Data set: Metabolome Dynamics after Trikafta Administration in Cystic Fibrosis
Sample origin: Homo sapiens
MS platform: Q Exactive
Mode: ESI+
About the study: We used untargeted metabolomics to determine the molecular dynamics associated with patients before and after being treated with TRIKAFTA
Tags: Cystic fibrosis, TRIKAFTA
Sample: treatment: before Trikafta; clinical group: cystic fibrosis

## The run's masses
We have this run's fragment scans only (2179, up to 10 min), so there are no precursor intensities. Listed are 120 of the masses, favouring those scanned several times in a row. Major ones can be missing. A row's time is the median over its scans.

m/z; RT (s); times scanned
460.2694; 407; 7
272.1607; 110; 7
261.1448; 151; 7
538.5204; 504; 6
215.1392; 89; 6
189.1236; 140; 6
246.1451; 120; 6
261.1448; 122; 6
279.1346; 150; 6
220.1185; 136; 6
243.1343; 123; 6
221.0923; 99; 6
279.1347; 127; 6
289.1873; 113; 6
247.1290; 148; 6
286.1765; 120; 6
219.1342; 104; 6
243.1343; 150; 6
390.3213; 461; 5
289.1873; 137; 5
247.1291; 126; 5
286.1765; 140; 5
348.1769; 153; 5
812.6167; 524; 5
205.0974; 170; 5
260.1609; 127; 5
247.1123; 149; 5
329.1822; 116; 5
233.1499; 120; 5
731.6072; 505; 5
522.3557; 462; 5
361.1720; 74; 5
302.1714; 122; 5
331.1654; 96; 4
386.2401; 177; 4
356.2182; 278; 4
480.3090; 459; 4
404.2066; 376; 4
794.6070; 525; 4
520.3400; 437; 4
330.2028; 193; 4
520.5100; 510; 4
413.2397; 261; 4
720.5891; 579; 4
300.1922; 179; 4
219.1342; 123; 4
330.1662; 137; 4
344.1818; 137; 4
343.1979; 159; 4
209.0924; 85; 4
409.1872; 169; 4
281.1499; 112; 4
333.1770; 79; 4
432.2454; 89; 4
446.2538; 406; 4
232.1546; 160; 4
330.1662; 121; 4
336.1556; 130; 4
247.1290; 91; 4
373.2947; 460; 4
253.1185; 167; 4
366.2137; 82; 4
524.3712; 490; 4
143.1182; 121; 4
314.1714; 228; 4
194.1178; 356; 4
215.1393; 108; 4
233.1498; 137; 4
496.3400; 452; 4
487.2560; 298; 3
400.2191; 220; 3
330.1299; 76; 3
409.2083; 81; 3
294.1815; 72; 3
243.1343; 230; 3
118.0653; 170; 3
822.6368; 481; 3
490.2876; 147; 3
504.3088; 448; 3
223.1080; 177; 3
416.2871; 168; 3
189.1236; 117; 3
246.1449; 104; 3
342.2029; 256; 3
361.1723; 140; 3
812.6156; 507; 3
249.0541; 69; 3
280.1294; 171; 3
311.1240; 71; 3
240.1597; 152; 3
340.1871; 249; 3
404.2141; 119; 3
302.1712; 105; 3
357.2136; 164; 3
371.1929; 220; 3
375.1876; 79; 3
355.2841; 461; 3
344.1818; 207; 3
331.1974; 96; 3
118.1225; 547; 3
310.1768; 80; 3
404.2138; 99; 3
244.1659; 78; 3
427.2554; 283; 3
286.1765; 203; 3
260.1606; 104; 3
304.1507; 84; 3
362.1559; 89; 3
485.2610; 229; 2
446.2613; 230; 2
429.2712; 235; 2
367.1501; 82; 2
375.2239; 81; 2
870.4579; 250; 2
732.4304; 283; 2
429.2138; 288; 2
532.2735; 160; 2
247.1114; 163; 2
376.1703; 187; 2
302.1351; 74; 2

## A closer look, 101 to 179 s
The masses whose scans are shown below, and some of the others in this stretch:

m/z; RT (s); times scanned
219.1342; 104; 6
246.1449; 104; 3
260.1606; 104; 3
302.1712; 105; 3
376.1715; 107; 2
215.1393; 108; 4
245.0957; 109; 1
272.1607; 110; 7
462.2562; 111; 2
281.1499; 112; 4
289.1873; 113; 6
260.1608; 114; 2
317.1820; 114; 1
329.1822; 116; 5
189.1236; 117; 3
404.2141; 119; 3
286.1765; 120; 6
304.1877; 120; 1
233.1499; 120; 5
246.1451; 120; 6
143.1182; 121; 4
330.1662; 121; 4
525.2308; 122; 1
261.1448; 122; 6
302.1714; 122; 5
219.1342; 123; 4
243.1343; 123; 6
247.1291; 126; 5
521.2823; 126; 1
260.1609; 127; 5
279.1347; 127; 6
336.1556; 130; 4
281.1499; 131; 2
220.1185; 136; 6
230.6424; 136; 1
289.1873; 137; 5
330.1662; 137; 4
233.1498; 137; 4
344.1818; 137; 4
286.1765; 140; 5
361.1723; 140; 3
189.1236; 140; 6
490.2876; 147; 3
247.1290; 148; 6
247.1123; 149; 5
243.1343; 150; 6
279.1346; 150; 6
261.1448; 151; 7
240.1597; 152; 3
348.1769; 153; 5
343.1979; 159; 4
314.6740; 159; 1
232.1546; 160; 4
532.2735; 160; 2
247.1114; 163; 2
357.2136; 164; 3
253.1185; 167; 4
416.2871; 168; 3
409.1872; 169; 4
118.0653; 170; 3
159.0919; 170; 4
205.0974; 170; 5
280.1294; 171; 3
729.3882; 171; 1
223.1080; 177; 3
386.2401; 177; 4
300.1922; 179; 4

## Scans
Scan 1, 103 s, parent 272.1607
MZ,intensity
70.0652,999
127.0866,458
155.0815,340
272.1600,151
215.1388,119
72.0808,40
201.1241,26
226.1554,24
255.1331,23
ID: Composition C12H22N3O4+; not identified further. Likely class: Polypeptides.
Peak assignments:
- 272.1600 C12H22N3O4+ precursor
- 215.1388 C10H19N2O3+
- 155.0815 C7H11N2O2+
- 127.0866 C6H11N2O+
- 72.0808 C4H10N+
- 70.0652 C4H8N+

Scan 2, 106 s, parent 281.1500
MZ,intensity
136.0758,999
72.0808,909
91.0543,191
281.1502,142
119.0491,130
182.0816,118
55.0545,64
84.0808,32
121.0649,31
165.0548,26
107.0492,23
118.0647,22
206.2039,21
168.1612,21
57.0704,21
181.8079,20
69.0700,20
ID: Tyrosyl-Valine, CC(C)C(NC(=O)C(N)Cc1ccc(O)cc1)C(=O)O or a close isomer (C14H20N2O4, [M+H]+).
Peak assignments:
- 281.1502 C14H21N2O4+ precursor
- 182.0816 C9H12NO3+
- 136.0758 C8H10NO+
- 119.0491 C8H7O+
- 91.0543 C7H7+
- 72.0808 C4H10N+
- 55.0545 C4H7+

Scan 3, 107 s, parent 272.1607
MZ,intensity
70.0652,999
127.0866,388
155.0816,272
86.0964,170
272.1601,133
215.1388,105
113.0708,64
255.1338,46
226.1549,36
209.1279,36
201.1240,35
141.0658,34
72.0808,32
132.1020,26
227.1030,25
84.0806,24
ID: Composition C12H22N3O4+; not identified further.
Peak assignments:
- 272.1601 C12H22N3O4+ precursor
- 255.1338 C12H19N2O4+
- 215.1388 C10H19N2O3+
- 155.0816 C7H11N2O2+
- 127.0866 C6H11N2O+
- 113.0708 C5H9N2O+
- 86.0964 C5H12N+
- 70.0652 C4H8N+

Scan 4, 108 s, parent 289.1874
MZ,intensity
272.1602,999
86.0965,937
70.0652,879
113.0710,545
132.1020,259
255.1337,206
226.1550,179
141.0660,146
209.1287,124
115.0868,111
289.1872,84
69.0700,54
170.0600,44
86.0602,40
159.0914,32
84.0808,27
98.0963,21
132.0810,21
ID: C12H25N4O4+; most likely C12H24N4O4 as [M+H]+. No structure assigned. Likely class: Carboxylic acids and derivatives.
Structure candidates for C12H24N4O4 [M+H]+, most likely first:
- CCC(C)C(NC(=O)C(N)CCCNC(N)=O)C(=O)O (in silico) (0.08)
- CC(C)CC(NC(=O)C(N)CCCNC(N)=O)C(=O)O (in silico) (0.05)
- none of these (0.87)
Peak assignments:
- 289.1872 C12H25N4O4+ precursor
- 272.1602 C12H22N3O4+
- 226.1550 C11H20N3O2+
- 209.1287 C11H17N2O2+
- 141.0660 C6H9N2O2+
- 132.1020 C6H14NO2+
- 115.0868 C5H11N2O+
- 113.0710 C5H9N2O+
- 86.0965 C5H12N+
- 70.0652 C4H8N+
- 69.0700 C5H9+

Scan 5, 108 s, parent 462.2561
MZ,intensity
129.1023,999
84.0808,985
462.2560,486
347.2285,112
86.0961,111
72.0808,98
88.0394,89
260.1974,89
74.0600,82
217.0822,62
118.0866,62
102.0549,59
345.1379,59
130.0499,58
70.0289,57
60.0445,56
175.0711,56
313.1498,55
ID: C19H36N5O8+; most likely C19H35N5O8 as [M+H]+. No structure assigned.
Structure candidates for C19H35N5O8 [M+H]+, most likely first:
- CC(C)CC(NC(=O)C(CCCCN)NC(=O)C(CO)NC(=O)C(N)CC(=O)O)C(=O)O (in silico) (0.14)
- CCC(C)C(NC(=O)C(CCCCN)NC(=O)C(CO)NC(=O)C(N)CC(=O)O)C(=O)O (in silico) (0.07)
- none of these (0.79)
Peak assignments:
- 462.2560 C19H36N5O8+ precursor
- 347.2285 C15H31N4O5+
- 313.1498 C13H21N4O5+
- 260.1974 C12H26N3O3+
- 217.0822 C8H13N2O5+
- 175.0711 C6H11N2O4+
- 130.0499 C5H8NO3+
- 129.1023 C6H13N2O+
- 118.0866 C5H12NO2+
- 102.0549 C4H8NO2+
- 88.0394 C3H6NO2+
- 86.0961 C5H12N+
- 84.0808 C5H10N+
- 74.0600 C3H8NO+
- 72.0808 C4H10N+
- 70.0289 C3H4NO+
- 60.0445 C2H6NO+

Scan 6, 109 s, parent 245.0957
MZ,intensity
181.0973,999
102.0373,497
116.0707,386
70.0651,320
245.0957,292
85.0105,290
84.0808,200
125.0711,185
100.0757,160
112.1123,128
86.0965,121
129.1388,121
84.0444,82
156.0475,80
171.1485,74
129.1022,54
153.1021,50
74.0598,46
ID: C10H17N2O3S+; most likely C10H16N2O3S as [M+H]+. No structure assigned. Likely class: Carboxylic acids and derivatives.
Peak assignments:
- 245.0957 C10H17N2O3S+ precursor
- 181.0973 C9H13N2O2+
- 156.0475 C7H10NOS+
- 153.1021 C8H13N2O+
- 129.1388 C7H17N2+
- 129.1022 C6H13N2O+
- 125.0711 C6H9N2O+
- 116.0707 C5H10NO2+
- 112.1123 C7H14N+
- 102.0373 C4H8NS+
- 100.0757 C5H10NO+
- 86.0965 C5H12N+
- 85.0105 C4H5S+
- 84.0808 C5H10N+
- 84.0444 C4H6NO+
- 74.0598 C3H8NO+
- 70.0651 C4H8N+

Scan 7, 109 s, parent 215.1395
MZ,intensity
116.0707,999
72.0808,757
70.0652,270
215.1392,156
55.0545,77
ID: Level 2: Valylproline | C10H18N2O3 | [M+H]+ | C(C)(C)C(N)C(=O)N1CCCC1C(=O)O. Class: Organic acids and derivatives / Carboxylic acids and derivatives.
Peak assignments:
- 215.1392 C10H19N2O3+ precursor
- 116.0707 C5H10NO2+ (*N1CCCC1C(=O)O)
- 72.0808 C4H10N+ valine immonium
- 70.0652 C4H8N+ pyrrolinium (proline/pyrrolidine immonium)
- 55.0545 C4H7+

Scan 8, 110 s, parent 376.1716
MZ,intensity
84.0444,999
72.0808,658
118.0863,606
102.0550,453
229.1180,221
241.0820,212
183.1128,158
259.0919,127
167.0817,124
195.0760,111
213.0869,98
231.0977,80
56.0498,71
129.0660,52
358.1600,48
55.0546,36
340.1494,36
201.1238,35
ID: [M+H]+ of C15H25N3O8; a weak lead is Glu-Glu-Val, CC(C)C(NC(=O)C(CCC(=O)O)NC(=O)C(N)CCC(=O)O)C(=O)O or something close to it.
Peak assignments:
- 358.1600 C15H24N3O7+
- 259.0919 C10H15N2O6+
- 241.0820 C10H13N2O5+
- 231.0977 C9H15N2O5+
- 229.1180 C10H17N2O4+
- 213.0869 C9H13N2O4+
- 195.0760 C9H11N2O3+
- 183.1128 C9H15N2O2+
- 167.0817 C8H11N2O2+
- 129.0660 C5H9N2O2+
- 118.0863 C5H12NO2+
- 102.0550 C4H8NO2+
- 84.0444 C4H6NO+
- 72.0808 C4H10N+
- 56.0498 C3H6N+

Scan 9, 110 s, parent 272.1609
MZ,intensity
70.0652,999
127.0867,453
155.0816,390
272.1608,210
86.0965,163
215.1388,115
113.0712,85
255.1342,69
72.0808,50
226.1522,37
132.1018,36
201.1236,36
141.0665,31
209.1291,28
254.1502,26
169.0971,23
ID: Comes out with scan 4, and the two masses fit one molecule, C12H24N4O4, as [M+H]+ there and [M+H-NH3]+ here. The ion is then C12H22N3O4+.
Peak assignments:
- 272.1608 C12H22N3O4+ precursor
- 255.1342 C12H19N2O4+
- 215.1388 C10H19N2O3+
- 155.0816 C7H11N2O2+
- 127.0867 C6H11N2O+
- 113.0712 C5H9N2O+
- 86.0965 C5H12N+
- 72.0808 C4H10N+
- 70.0652 C4H8N+

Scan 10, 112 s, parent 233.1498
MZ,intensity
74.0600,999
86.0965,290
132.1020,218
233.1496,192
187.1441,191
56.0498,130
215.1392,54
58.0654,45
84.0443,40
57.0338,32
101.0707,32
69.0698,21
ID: C10H21N2O4+; most likely C10H20N2O4 as [M+H]+. No structure assigned. Likely class: Carboxylic acids and derivatives.
Peak assignments:
- 233.1496 C10H21N2O4+ precursor
- 215.1392 C10H19N2O3+
- 187.1441 C9H19N2O2+
- 132.1020 C6H14NO2+
- 86.0965 C5H12N+
- 74.0600 C3H8NO+
- 58.0654 C3H8N+
- 56.0498 C3H6N+

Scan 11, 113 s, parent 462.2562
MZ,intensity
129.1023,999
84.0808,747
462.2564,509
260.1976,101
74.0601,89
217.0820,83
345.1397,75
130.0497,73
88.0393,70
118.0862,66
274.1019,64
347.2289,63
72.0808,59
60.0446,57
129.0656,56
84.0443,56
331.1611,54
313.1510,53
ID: C19H36N5O8+; most likely C19H35N5O8 as [M+H]+. No structure assigned. Likely class: Polypeptides.
Structure candidates for C19H35N5O8 [M+H]+, most likely first:
- CC(C)CC(NC(=O)C(CCCCN)NC(=O)C(CO)NC(=O)C(N)CC(=O)O)C(=O)O (in silico) (0.14)
- CCC(C)C(NC(=O)C(CCCCN)NC(=O)C(CO)NC(=O)C(N)CC(=O)O)C(=O)O (in silico) (0.07)
- none of these (0.79)
Peak assignments:
- 462.2564 C19H36N5O8+ precursor
- 347.2289 C15H31N4O5+
- 345.1397 C13H21N4O7+
- 331.1611 C13H23N4O6+
- 313.1510 C13H21N4O5+
- 260.1976 C12H26N3O3+
- 217.0820 C8H13N2O5+
- 130.0497 C5H8NO3+
- 129.1023 C6H13N2O+
- 129.0656 C5H9N2O2+
- 118.0862 C5H12NO2+
- 88.0393 C3H6NO2+
- 84.0808 C5H10N+
- 84.0443 C4H6NO+
- 74.0601 C3H8NO+
- 72.0808 C4H10N+
- 60.0446 C2H6NO+

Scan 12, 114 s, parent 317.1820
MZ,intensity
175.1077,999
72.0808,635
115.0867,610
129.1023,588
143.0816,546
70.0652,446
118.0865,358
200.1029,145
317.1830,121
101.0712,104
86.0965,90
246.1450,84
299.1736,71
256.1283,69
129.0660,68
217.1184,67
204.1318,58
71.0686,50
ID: C13H25N4O5+; most likely C13H24N4O5 as [M+H]+. No structure assigned. Likely class: Polypeptides.
Structure candidates for C13H24N4O5 [M+H]+, most likely first:
- CC(N)C(=O)NC(C)C(=O)NCC(=O)NC(C(=O)O)C(C)C (in silico) (0.22)
- none of these (0.78)
Peak assignments:
- 317.1830 C13H25N4O5+ precursor
- 256.1283 C11H18N3O4+
- 246.1450 C10H20N3O4+
- 217.1184 C9H17N2O4+
- 200.1029 C8H14N3O3+
- 175.1077 C7H15N2O3+
- 143.0816 C6H11N2O2+
- 129.1023 C6H13N2O+
- 129.0660 C5H9N2O2+
- 118.0865 C5H12NO2+
- 115.0867 C5H11N2O+
- 101.0712 C4H9N2O+
- 86.0965 C5H12N+
- 72.0808 C4H10N+
- 70.0652 C4H8N+

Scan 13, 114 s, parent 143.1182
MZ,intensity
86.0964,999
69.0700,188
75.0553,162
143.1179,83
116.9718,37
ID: C7H15N2O+; most likely C7H14N2O as [M+H]+. No structure assigned. Likely class: Carboxylic acids and derivatives.
Peak assignments:
- 143.1179 C7H15N2O+ precursor
- 86.0964 C5H12N+
- 75.0553 C2H7N2O+
- 69.0700 C5H9+

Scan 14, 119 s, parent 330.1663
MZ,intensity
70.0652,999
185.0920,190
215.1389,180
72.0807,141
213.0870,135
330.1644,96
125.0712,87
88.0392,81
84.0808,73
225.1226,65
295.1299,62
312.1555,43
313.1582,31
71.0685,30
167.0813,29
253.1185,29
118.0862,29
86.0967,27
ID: [M+H]+ of C14H23N3O6; a weak lead is Asp-Pro-Val, CC(C)C(NC(=O)C1CCCN1C(=O)C(N)CC(=O)O)C(=O)O or something close to it. Likely class: Carboxylic acids and derivatives.
Peak assignments:
- 330.1644 C14H24N3O6+ precursor
- 312.1555 C14H22N3O5+
- 295.1299 C14H19N2O5+
- 225.1226 C11H17N2O3+
- 215.1389 C10H19N2O3+
- 213.0870 C9H13N2O4+
- 185.0920 C8H13N2O3+
- 125.0712 C6H9N2O+
- 88.0392 C3H6NO2+
- 84.0808 C5H10N+
- 72.0807 C4H10N+
- 70.0652 C4H8N+

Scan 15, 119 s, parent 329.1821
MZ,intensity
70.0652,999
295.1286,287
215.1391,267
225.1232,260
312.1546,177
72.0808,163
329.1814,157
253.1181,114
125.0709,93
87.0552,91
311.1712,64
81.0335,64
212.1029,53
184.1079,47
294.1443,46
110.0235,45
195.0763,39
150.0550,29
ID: [M+H]+ of C14H24N4O5; probably Asn-Pro-Val, CC(C)C(NC(=O)C1CCCN1C(=O)C(N)CC(N)=O)C(=O)O or a near isomer.
Peak assignments:
- 329.1814 C14H25N4O5+ precursor
- 312.1546 C14H22N3O5+
- 311.1712 C14H23N4O4+
- 294.1443 C14H20N3O4+
- 253.1181 C12H17N2O4+
- 225.1232 C11H17N2O3+
- 215.1391 C10H19N2O3+
- 212.1029 C9H14N3O3+
- 184.1079 C8H14N3O2+
- 125.0709 C6H9N2O+
- 110.0235 C5H4NO2+
- 87.0552 C3H7N2O+
- 81.0335 C5H5O+
- 72.0808 C4H10N+
- 70.0652 C4H8N+

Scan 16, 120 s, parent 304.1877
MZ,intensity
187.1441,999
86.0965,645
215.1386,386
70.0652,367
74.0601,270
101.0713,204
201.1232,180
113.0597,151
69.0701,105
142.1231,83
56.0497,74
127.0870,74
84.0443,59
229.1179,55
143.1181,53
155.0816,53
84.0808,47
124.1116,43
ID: C13H26N3O5+; most likely C13H25N3O5 as [M+H]+. No structure assigned. Likely class: Polypeptides.
Structure candidates for C13H25N3O5 [M+H]+, most likely first:
- Thr-Leu-Ala, CC(C)CC(NC(=O)C(N)C(C)O)C(=O)NC(C)C(=O)O (0.29)
- Thr-Ile-Ala, CCC(C)C(NC(=O)C(N)C(C)O)C(=O)NC(C)C(=O)O (0.12)
- none of these (0.59)
Peak assignments:
- 229.1179 C10H17N2O4+
- 215.1386 C10H19N2O3+
- 201.1232 C9H17N2O3+
- 187.1441 C9H19N2O2+
- 155.0816 C7H11N2O2+
- 143.1181 C7H15N2O+
- 142.1231 C8H16NO+
- 127.0870 C6H11N2O+
- 124.1116 C8H14N+
- 113.0597 C6H9O2+
- 101.0713 C4H9N2O+
- 86.0965 C5H12N+
- 84.0808 C5H10N+
- 84.0443 C4H6NO+
- 74.0601 C3H8NO+
- 70.0652 C4H8N+
- 69.0701 C5H9+
- 56.0497 C3H6N+

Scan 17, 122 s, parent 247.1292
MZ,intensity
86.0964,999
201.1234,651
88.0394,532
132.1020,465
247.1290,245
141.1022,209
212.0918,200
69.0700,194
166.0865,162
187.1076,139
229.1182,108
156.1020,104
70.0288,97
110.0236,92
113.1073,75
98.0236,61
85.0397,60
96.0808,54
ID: C10H19N2O5+; most likely C10H18N2O5 as [M+H]+. No structure assigned.
Structure candidates for C10H18N2O5 [M+H]+, most likely first:
- beta-Aspartylleucine, CC(C)CC(NC(=O)CC(N)C(=O)O)C(=O)O (0.43)
- Asp-Ile, CCC(C)C(NC(=O)C(N)CC(=O)O)C(=O)O (0.03)
- none of these (0.54)
Peak assignments:
- 247.1290 C10H19N2O5+ precursor
- 229.1182 C10H17N2O4+
- 212.0918 C10H14NO4+
- 201.1234 C9H17N2O3+
- 187.1076 C8H15N2O3+
- 166.0865 C9H12NO2+
- 156.1020 C8H14NO2+
- 141.1022 C7H13N2O+
- 132.1020 C6H14NO2+
- 113.1073 C6H13N2+
- 110.0236 C5H4NO2+
- 98.0236 C4H4NO2+
- 96.0808 C6H10N+
- 88.0394 C3H6NO2+
- 86.0964 C5H12N+
- 85.0397 C3H5N2O+
- 70.0288 C3H4NO+
- 69.0700 C5H9+

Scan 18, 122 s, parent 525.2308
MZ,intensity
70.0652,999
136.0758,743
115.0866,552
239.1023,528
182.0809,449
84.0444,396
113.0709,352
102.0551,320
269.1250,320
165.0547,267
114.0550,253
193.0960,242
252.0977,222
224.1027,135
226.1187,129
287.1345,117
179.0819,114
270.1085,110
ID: C22H33N6O9+; most likely C22H32N6O9 as [M+H]+. No structure assigned. Likely class: Polypeptides.
Structure candidates for C22H32N6O9 [M+H]+, most likely first:
- NC(=O)NCCCC(NC(=O)C(N)CCC(=O)O)C(=O)NCC(=O)NC(Cc1ccc(O)cc1)C(=O)O (in silico) (0.22)
- none of these (0.78)
Peak assignments:
- 270.1085 C11H16N3O5+
- 269.1250 C11H17N4O4+
- 252.0977 C11H14N3O4+
- 239.1023 C11H15N2O4+
- 226.1187 C10H16N3O3+
- 224.1027 C10H14N3O3+
- 193.0960 C8H11N5O+•
- 182.0809 C9H12NO3+
- 179.0819 C9H11N2O2+
- 165.0547 C9H9O3+
- 136.0758 C8H10NO+
- 115.0866 C5H11N2O+
- 114.0550 C5H8NO2+
- 113.0709 C5H9N2O+
- 102.0551 C4H8NO2+
- 84.0444 C4H6NO+
- 70.0652 C4H8N+

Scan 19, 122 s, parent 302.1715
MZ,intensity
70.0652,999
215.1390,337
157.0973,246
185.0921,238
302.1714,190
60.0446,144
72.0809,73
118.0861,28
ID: [M+H]+ of C13H23N3O5; probably Ser-Pro-Val, CC(C)C(NC(=O)C1CCCN1C(=O)C(N)CO)C(=O)O or a near isomer. Likely class: Carboxylic acids and derivatives.
Peak assignments:
- 302.1714 C13H24N3O5+ precursor
- 215.1390 C10H19N2O3+
- 185.0921 C8H13N2O3+
- 157.0973 C7H13N2O2+
- 72.0809 C4H10N+
- 70.0652 C4H8N+
- 60.0446 C2H6NO+

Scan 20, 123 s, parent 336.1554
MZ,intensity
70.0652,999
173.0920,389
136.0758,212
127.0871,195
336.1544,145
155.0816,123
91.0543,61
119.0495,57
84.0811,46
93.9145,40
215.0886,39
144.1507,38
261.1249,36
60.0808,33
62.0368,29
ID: [M+H]+ of C16H21N3O5; probably Tyr-Pro-Gly, NC(Cc1ccc(O)cc1)C(=O)N1CCCC1C(=O)NCC(=O)O or a near isomer.
Peak assignments:
- 336.1544 C16H22N3O5+ precursor
- 173.0920 C7H13N2O3+
- 155.0816 C7H11N2O2+
- 136.0758 C8H10NO+
- 127.0871 C6H11N2O+
- 119.0495 C8H7O+
- 91.0543 C7H7+
- 84.0811 C5H10N+
- 70.0652 C4H8N+

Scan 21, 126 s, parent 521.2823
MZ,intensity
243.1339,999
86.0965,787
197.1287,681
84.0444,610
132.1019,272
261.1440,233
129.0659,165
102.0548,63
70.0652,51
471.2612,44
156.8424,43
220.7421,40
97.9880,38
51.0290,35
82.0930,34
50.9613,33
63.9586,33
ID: Composition C22H41N4O10+; not identified further.
Peak assignments:
- 261.1440 C11H21N2O5+
- 243.1339 C11H19N2O4+
- 197.1287 C10H17N2O2+
- 132.1019 C6H14NO2+
- 129.0659 C5H9N2O2+
- 102.0548 C4H8NO2+
- 86.0965 C5H12N+
- 84.0444 C4H6NO+
- 70.0652 C4H8N+

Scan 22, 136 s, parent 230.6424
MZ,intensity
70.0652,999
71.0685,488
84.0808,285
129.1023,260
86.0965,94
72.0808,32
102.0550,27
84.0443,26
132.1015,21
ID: Unassigned.

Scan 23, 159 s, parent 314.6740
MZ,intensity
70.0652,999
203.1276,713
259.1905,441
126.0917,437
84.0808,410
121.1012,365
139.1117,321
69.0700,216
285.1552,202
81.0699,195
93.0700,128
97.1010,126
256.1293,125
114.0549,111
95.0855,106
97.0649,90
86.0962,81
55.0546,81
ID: Small ions: 114.0549 C5H8NO2+, 97.1010 C7H13+, 97.0649 C6H9O+, 95.0855 C7H11+, 93.0700 C7H9+, 86.0962 C5H12N+, 84.0808 C5H10N+, 81.0699 C6H9+, 70.0652 C4H8N+, 69.0700 C5H9+, 55.0546 C4H7+.

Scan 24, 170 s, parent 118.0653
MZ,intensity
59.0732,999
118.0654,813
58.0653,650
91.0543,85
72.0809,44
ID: Composition C8H8N+; not identified further.

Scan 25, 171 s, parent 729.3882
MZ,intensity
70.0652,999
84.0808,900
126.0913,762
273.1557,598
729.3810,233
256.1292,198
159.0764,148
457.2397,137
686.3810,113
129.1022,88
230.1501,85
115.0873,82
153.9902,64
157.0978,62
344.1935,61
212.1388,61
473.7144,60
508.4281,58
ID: Losses from the precursor: HNCO to 686.3810. Small ions: 159.0764 C6H11N2O3+, 129.1022 C6H13N2O+, 126.0913 C7H12NO+, 115.0873 C5H11N2O+, 84.0808 C5H10N+, 70.0652 C4H8N+.

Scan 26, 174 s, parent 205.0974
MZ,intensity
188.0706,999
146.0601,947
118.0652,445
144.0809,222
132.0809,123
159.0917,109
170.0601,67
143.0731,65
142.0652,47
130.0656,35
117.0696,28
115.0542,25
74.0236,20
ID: Neutral formula C11H12N2O2 ([M+H]+); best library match Tryptophan, SMILES NC(Cc1c[nH]c2ccccc12)C(=O)O.
Peak assignments:
- 188.0706 C11H10NO2+
- 170.0601 C11H8NO+
- 159.0917 C10H11N2+ tryptophan immonium
- 146.0601 C9H8NO+
- 144.0809 C10H10N+
- 142.0652 C10H8N+
- 132.0809 C9H10N+ (*Cc1c[nH]c2ccccc12)
- 130.0656 C9H8N+ indolylmethyl (quinolinium)
- 118.0652 C8H8N+ (*c1c[nH]c2ccccc12)
- 117.0696 C9H9+
- 115.0542 C9H7+
- 74.0236 C2H4NO2+

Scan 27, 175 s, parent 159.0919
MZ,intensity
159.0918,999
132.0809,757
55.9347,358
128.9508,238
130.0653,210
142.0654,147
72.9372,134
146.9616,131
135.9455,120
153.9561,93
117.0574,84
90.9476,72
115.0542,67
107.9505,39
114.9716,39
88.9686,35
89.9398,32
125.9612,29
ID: Composition C10H11N2+; not identified further.
Peak assignments:
- 159.0918 C10H11N2+ precursor
- 142.0654 C10H8N+
- 132.0809 C9H10N+
- 130.0653 C9H8N+
- 117.0574 C8H7N+•
- 115.0542 C9H7+

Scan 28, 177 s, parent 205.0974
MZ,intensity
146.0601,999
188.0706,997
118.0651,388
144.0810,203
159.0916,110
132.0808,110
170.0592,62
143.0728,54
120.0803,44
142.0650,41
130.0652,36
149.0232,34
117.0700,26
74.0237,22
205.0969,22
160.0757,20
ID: Neutral formula C11H12N2O2 ([M+H]+); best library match Tryptophan, SMILES NC(Cc1c[nH]c2ccccc12)C(=O)O. Isomers are not excluded. (Indoles and derivatives).
Peak assignments:
- 205.0969 C11H13N2O2+ precursor
- 188.0706 C11H10NO2+
- 170.0592 C11H8NO+
- 160.0757 C10H10NO+
- 159.0916 C10H11N2+ tryptophan immonium
- 146.0601 C9H8NO+
- 144.0810 C10H10N+
- 142.0650 C10H8N+
- 132.0808 C9H10N+ (*Cc1c[nH]c2ccccc12)
- 130.0652 C9H8N+ indolylmethyl (quinolinium)
- 118.0651 C8H8N+ (*c1c[nH]c2ccccc12)
- 117.0700 C9H9+
- 74.0237 C2H4NO2+

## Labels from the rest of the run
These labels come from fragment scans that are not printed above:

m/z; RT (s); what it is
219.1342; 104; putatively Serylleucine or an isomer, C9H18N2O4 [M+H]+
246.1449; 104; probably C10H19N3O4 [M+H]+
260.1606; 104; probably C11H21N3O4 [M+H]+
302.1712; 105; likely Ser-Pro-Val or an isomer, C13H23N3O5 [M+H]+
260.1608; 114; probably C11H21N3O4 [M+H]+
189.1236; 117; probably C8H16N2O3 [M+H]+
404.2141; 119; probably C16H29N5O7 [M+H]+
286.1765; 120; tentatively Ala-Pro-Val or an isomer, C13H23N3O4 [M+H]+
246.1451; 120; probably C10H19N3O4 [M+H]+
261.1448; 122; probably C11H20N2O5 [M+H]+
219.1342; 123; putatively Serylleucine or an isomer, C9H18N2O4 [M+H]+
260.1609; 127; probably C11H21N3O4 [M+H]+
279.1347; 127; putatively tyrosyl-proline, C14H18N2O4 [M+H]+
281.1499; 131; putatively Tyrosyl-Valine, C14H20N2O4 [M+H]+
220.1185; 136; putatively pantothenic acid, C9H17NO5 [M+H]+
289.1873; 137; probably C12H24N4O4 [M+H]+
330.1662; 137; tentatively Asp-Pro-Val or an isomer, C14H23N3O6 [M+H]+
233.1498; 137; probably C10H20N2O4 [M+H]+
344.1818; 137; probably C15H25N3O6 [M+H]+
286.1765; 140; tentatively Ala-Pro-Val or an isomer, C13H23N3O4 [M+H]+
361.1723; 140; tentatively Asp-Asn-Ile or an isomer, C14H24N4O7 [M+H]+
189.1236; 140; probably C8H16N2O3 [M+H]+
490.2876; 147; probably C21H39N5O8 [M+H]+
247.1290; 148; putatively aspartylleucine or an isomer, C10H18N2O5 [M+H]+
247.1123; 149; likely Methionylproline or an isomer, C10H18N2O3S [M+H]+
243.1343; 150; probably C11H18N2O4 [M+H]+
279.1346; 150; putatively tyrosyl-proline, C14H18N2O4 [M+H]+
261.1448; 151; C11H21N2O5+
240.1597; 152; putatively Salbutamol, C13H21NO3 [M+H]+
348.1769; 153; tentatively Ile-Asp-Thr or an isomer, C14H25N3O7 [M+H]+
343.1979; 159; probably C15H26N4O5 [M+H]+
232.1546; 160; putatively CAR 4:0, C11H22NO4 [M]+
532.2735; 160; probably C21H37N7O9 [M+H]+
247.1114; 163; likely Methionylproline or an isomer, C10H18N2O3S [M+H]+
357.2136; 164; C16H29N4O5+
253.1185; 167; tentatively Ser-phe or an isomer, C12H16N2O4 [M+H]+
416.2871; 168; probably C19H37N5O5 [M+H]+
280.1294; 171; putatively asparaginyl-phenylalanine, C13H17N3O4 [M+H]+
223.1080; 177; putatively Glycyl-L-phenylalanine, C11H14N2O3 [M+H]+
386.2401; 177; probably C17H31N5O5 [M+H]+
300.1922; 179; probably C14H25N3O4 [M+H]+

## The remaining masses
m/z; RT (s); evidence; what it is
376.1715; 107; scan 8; tentatively Glu-Glu-Val or an isomer, C15H25N3O8 [M+H]+
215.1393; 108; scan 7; putatively Valylproline, C10H18N2O3 [M+H]+
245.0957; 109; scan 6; probably C10H16N2O3S [M+H]+
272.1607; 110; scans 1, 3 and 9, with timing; probably [M+H-NH3]+ of the molecule that gives 289.1873 (C12H24N4O4)
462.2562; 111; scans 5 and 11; probably C19H35N5O8 [M+H]+
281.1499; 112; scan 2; Tyrosyl-Valine or an isomer, C14H20N2O4 [M+H]+
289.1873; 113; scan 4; probably C12H24N4O4 [M+H]+
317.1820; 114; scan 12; probably C13H24N4O5 [M+H]+
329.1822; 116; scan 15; likely Asn-Pro-Val or an isomer, C14H24N4O5 [M+H]+
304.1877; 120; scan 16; probably C13H25N3O5 [M+H]+
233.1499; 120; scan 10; probably C10H20N2O4 [M+H]+
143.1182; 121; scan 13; probably C7H14N2O [M+H]+
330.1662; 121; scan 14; tentatively Asp-Pro-Val or an isomer, C14H23N3O6 [M+H]+
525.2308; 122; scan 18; probably C22H32N6O9 [M+H]+
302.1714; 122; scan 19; likely Ser-Pro-Val or an isomer, C13H23N3O5 [M+H]+
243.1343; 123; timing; probably [M+H-NH3]+ of the molecule that gives 260.1609 (C11H21N3O4)
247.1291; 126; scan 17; probably C10H18N2O5 [M+H]+
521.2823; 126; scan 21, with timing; probably [2M+H]+ of the molecule that gives 261.1448 (C11H20N2O5)
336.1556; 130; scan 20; likely Tyr-Pro-Gly or an isomer, C16H21N3O5 [M+H]+
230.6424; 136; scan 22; unknown
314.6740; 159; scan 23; unknown
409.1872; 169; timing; probably [2M+H]+ of the molecule that gives 205.0974 (putatively Tryptophan)
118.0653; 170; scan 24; probably C8H8N+
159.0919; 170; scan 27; C10H11N2+
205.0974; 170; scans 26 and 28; putatively Tryptophan, C11H12N2O2 [M+H]+
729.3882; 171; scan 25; unknown

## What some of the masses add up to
- At 113 s, 2 masses probably come from one molecule, C12H24N4O4: 289.1873 [M+H]+ and 272.1607 [M+H-NH3]+.
- At 122 s, 2 masses probably come from one molecule, C11H20N2O5: 261.1448 [M+H]+ and 521.2823 [2M+H]+.
- At 127 s, 2 masses probably come from one molecule, C11H21N3O4: 260.1609 [M+H]+ and 243.1343 [M+H-NH3]+.
- At 170 s, 2 masses probably come from one molecule, putatively Tryptophan (C11H12N2O2): 205.0974 [M+H]+ and 409.1872 [2M+H]+.